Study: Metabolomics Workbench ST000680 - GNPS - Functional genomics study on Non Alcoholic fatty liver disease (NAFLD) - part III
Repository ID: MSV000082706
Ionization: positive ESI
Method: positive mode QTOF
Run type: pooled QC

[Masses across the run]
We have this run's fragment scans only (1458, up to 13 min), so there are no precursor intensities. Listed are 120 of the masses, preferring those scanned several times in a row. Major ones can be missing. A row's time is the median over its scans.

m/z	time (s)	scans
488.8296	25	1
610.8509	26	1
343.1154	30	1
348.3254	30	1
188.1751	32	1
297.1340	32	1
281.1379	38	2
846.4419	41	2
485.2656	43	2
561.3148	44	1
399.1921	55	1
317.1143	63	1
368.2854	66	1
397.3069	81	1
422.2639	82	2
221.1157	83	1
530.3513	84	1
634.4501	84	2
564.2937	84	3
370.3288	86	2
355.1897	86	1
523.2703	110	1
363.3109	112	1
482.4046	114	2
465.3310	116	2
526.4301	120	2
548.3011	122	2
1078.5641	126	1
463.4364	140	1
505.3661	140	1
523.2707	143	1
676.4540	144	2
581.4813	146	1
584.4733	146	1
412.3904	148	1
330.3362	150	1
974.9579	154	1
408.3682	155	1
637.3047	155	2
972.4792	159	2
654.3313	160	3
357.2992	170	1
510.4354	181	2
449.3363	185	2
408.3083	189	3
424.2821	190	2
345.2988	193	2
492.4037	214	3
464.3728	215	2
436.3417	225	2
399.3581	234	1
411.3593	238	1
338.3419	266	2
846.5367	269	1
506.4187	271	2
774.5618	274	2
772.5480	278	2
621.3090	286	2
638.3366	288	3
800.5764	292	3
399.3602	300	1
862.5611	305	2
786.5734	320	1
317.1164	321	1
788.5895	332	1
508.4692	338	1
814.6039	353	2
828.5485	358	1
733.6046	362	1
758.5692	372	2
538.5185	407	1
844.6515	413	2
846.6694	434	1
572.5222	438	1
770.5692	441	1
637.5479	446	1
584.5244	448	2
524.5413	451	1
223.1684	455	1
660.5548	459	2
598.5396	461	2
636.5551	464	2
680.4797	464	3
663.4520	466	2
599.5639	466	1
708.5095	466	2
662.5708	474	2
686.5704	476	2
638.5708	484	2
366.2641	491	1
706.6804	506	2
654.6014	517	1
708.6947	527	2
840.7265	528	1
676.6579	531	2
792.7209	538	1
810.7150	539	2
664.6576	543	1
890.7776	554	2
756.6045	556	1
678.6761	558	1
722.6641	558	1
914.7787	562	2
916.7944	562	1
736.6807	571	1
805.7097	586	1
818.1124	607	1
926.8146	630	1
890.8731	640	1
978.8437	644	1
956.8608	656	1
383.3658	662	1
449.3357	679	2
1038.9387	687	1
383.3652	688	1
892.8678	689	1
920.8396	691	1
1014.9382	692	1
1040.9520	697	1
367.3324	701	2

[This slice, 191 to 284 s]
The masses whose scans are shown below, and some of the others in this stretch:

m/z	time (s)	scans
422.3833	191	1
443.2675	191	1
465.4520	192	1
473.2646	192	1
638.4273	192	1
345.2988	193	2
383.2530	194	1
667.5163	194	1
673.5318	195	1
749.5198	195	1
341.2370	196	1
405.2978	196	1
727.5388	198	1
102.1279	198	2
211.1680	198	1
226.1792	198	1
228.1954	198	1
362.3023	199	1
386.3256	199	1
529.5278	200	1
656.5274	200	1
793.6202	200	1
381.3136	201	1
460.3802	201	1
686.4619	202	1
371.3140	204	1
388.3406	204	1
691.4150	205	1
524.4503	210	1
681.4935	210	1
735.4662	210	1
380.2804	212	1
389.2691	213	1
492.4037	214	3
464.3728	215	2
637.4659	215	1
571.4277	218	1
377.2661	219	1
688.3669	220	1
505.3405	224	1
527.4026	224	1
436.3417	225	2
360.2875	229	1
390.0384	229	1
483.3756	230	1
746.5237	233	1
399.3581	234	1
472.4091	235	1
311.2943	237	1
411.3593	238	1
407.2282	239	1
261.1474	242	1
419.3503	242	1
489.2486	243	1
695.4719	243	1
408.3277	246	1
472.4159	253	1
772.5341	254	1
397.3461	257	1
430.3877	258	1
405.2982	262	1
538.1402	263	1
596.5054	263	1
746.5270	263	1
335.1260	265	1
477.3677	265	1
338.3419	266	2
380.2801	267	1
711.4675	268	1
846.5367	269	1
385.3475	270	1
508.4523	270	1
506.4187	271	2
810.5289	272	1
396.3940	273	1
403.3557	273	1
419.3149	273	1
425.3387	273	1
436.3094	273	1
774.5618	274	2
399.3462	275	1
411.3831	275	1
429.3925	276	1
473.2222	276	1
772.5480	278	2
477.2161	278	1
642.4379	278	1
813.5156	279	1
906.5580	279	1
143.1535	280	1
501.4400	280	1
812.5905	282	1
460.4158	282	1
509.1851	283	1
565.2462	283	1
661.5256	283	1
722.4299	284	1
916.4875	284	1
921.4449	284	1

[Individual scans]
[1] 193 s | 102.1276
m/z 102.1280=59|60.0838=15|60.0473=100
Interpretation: Ion formula probably C6H16N+.

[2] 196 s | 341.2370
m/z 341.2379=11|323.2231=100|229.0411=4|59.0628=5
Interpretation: Probably not a sample metabolite as such: calcium adduct ion, CaC18H37O3+. (p = 0.53)

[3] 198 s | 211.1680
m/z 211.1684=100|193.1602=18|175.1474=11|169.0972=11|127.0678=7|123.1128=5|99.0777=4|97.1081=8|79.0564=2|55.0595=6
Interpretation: Mass differences fit 2 H2O to 175.1474.

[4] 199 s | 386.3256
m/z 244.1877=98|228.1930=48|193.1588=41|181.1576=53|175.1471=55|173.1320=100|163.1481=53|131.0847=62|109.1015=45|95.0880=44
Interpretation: Ion formula probably C22H44NO4+. This scan alone may not settle the call.

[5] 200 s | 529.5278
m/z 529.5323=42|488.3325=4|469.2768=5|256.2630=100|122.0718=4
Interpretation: Tentative formulas, best first: C32H69N2O3+, score 0.38.

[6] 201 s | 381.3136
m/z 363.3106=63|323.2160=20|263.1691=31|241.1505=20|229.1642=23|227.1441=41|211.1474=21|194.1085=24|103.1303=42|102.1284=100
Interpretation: Small ions: 102.1284 C6H16N+.

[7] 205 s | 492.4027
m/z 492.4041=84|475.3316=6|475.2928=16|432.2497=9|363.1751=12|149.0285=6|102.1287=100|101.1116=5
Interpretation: Ion formula probably C30H54NO4+. This scan alone may not settle the call.

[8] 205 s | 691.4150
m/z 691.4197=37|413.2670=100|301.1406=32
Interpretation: Ion formula probably C40H60NaO8+. (p = 0.66).
Peaks:
- 301.1406 C16H22NaO4+
- 691.4197 precursor

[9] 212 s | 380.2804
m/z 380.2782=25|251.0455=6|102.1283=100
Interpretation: Small ions: 102.1283 C6H16N+. Tentative formulas, best first: C22H38NO4+, score 0.15.

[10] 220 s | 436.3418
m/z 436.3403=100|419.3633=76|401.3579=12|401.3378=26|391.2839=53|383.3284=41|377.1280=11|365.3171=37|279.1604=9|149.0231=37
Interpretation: Composition C26H46NO4+; not identified further. This scan alone may not settle the call.

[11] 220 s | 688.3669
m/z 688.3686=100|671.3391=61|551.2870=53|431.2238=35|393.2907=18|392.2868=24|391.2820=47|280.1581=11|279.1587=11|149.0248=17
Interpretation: Mass differences fit NH3 to 671.3391.

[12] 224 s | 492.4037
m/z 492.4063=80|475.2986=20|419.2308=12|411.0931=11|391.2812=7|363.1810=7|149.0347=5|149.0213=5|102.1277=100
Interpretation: Ion formula probably C30H54NO4+. This scan alone may not settle the call. (p = 0.80)

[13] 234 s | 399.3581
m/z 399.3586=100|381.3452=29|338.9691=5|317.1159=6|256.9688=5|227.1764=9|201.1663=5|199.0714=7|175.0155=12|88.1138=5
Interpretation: Unknown.

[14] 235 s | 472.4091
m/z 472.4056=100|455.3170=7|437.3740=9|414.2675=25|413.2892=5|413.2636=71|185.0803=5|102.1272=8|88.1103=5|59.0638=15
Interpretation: Mass differences fit H2O + NH3 to 437.3740. Small ions: 102.1272 C6H16N+.

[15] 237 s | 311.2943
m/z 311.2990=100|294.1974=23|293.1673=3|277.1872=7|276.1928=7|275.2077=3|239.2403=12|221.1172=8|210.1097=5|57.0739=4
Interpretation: No confident match or formula.

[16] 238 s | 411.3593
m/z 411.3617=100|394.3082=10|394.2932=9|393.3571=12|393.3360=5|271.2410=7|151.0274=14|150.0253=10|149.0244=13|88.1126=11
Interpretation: Small ions: 88.1126 C5H14N+.

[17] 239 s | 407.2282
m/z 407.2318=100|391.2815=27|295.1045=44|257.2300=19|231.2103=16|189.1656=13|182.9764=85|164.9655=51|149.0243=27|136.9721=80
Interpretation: Ion formula probably C20H39O4S2+. This scan alone may not settle the call.

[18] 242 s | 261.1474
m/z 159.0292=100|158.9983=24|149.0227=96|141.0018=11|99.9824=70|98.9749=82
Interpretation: Ion formula probably C16H21O3+. This scan alone may not settle the call.

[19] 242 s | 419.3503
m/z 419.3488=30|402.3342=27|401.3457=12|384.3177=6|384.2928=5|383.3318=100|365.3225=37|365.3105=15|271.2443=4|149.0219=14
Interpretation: Likely formula C27H46O3 ([M+H]+, ion C27H47O3+).

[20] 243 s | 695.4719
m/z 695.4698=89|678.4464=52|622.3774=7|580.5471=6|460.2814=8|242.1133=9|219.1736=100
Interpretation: Ion formula probably C40H63N4O6+. (p = 0.67).
Peaks:
- 219.1736 C15H23O+
- 242.1133 C10H16N3O4+
- 460.2814 C25H38N3O5+
- 678.4464 C40H60N3O6+ (NH3 lost)
- 695.4698 precursor

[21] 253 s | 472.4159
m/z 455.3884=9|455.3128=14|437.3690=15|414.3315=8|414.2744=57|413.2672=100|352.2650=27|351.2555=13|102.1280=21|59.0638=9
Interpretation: Small ions: 102.1280 C6H16N+.

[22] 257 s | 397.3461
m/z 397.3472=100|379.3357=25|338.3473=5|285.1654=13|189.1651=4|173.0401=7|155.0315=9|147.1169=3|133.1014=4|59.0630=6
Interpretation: Composition C28H45O+; not identified further. This scan alone may not settle the call.

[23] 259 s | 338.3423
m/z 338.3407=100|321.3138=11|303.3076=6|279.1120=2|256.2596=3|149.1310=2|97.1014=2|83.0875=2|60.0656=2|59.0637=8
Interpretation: Tentatively the lipid FA 22:1 amide (C22H43NO, [M+H]+).

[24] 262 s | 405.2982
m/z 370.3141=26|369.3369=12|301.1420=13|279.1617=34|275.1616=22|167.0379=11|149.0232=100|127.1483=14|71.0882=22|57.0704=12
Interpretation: Small ions: 127.1483 C9H19+, 57.0704 C4H9+.

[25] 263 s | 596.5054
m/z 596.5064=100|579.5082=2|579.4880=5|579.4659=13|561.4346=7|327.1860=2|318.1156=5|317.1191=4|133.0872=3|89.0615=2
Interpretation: Ion formula probably C32H70NO8+. This scan alone may not settle the call.

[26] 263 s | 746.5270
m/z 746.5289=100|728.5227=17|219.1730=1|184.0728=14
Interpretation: Likely the lipid PC 32:2;O (C40H76NO9P, [M+H]+). (p = 0.73).
Peaks:
- 184.0728 C5H15NO4P+
- 219.1730 C15H23O+
- 728.5227 C40H75NO8P+ (H2O lost)
- 746.5289 precursor

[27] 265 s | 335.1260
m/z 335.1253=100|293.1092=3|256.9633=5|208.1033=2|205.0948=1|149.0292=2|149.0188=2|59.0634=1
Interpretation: Ion formula probably C19H20NaO4+. This ion alone may not settle the call.

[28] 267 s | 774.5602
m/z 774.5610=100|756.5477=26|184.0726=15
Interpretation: Ion formula probably C42H81NO9P+. This scan alone may not settle the call.

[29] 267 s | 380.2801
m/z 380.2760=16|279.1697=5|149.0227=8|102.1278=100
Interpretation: Tentative formulas, best first: C22H38NO4+, score 0.60. If right, neutral C22H37NO4, [M+H]+. If C22H38NO4+: peaks explained: 149.0227 C8H5O3+, 102.1278 C6H16N+.

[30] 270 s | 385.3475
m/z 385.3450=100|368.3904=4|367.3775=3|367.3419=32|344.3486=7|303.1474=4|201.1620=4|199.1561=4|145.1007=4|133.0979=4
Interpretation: Ion formula probably C27H45O+.

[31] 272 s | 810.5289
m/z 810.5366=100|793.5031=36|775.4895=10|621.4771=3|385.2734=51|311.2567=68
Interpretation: Mass differences fit NH3 to 793.5031. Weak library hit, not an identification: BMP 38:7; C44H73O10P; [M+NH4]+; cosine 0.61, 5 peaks.

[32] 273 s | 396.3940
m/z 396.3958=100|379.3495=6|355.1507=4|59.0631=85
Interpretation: Ion formula probably C24H50N3O+. This ion alone may not settle the call.

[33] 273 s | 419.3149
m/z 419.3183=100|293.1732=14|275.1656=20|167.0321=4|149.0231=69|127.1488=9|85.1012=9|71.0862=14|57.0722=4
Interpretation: Tentative formulas, best first: C26H43O4+, score 0.80. If right, neutral C26H42O4, [M+H]+. If C26H43O4+: assigned ions: 293.1732 C17H25O4+, 149.0231 C8H5O3+, 127.1488 C9H19+, 85.1012 C6H13+, 71.0862 C5H11+. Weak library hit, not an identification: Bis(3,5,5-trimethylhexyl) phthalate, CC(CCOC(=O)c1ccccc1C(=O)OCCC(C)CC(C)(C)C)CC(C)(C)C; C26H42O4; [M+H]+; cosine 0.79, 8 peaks.

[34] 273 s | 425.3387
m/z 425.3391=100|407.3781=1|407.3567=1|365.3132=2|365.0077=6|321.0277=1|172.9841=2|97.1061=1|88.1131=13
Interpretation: Composition C27H46NaO2+; not identified further. This ion alone may not settle the call.

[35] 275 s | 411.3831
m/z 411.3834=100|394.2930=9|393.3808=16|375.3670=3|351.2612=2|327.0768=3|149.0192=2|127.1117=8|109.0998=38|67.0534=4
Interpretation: Ion formula probably C26H51O3+. This scan alone may not settle the call.

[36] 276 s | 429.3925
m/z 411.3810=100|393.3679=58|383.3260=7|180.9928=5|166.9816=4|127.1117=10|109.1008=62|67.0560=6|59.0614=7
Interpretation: Ion formula probably C26H53O4+. This ion alone may not settle the call. (p = 0.70).
Peaks:
- 109.1008 C8H13+
- 127.1117 C8H15O+
- 411.3810 C26H51O3+ (H2O lost)

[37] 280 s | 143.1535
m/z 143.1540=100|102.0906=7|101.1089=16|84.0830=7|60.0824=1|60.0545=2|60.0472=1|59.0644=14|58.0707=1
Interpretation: Ion formula probably C8H19N2+. The call may need more than this one scan.

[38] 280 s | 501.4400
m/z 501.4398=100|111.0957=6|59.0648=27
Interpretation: Ion formula probably C32H57N2O2+. This ion alone may not settle the call.

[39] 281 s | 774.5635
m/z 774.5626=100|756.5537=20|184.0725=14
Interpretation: Tentatively the lipid PS O-36:2 (C42H80NO9P, [M+H]+). (p = 0.60).
Peaks:
- 184.0725 C5H15NO4P+
- 756.5537 C42H79NO8P+ (H2O lost)
- 774.5626 precursor

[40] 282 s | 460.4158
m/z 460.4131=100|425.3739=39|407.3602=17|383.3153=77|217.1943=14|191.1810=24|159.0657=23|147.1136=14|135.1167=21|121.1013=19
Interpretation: Composition C30H54NO2+; not identified further. This scan alone may not settle the call.

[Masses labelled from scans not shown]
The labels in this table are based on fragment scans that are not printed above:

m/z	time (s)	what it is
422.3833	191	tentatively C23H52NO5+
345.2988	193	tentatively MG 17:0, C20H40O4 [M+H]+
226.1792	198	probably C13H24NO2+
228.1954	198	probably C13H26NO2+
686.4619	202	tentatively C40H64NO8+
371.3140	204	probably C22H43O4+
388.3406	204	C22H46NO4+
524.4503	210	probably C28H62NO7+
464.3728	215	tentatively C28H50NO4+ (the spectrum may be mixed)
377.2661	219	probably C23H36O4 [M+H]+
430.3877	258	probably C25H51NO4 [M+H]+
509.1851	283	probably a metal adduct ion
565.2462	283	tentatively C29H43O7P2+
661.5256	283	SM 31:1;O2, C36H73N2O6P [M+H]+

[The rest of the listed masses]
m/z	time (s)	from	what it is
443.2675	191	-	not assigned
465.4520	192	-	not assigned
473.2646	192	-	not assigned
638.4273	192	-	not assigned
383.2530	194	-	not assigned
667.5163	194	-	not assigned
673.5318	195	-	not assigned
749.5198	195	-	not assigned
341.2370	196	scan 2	probably a calcium adduct ion
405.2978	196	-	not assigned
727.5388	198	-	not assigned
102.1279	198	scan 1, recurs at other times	tentatively C6H16N+ (perhaps background, or a peak's tail)
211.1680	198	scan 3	not assigned
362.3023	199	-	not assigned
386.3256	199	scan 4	tentatively C22H44NO4+
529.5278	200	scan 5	not assigned
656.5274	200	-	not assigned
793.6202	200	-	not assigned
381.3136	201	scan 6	not assigned
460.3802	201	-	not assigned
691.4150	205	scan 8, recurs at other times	tentatively C40H60NaO8+ (perhaps background, or a peak's tail)
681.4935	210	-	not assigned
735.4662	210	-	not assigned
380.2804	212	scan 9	not assigned
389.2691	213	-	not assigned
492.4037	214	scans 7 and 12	tentatively C30H54NO4+
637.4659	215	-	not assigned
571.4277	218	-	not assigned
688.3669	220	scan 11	not assigned
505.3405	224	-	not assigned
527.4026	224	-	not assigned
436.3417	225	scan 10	probably C26H46NO4+
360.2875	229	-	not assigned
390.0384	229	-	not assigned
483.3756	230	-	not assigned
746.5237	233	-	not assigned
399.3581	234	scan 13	not assigned
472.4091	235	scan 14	not assigned
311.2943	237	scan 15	not assigned
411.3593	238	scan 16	not assigned
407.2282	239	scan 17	tentatively C20H39O4S2+
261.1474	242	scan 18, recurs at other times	tentatively C16H21O3+ (perhaps background, or a peak's tail)
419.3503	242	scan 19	probably C27H46O3 [M+H]+
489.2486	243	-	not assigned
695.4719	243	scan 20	tentatively C40H63N4O6+
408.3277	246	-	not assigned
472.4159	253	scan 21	not assigned
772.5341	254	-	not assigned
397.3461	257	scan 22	probably C28H45O+
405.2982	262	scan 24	not assigned
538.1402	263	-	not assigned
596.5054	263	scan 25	tentatively C32H70NO8+
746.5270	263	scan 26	likely PC 32:2;O, C40H76NO9P [M+H]+
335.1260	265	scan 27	tentatively C19H20NaO4+
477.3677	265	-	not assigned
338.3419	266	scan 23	tentatively FA 22:1 amide, C22H43NO [M+H]+, usually a lab contaminant
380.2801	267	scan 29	not assigned
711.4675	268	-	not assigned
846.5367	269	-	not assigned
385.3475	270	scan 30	tentatively C27H45O+
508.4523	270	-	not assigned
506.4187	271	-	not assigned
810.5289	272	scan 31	not assigned
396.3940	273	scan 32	tentatively C24H50N3O+
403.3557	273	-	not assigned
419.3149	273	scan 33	not assigned
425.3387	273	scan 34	probably C27H46NaO2+
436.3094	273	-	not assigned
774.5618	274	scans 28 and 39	tentatively PS O-36:2, C42H80NO9P [M+H]+
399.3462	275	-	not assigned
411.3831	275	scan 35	tentatively C26H51O3+
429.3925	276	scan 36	tentatively C26H53O4+
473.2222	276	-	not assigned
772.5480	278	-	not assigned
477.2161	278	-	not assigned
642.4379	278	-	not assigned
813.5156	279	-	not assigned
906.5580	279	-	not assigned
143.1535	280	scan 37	tentatively C8H19N2+
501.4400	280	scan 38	tentatively C32H57N2O2+
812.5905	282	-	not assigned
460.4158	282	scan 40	probably C30H54NO2+
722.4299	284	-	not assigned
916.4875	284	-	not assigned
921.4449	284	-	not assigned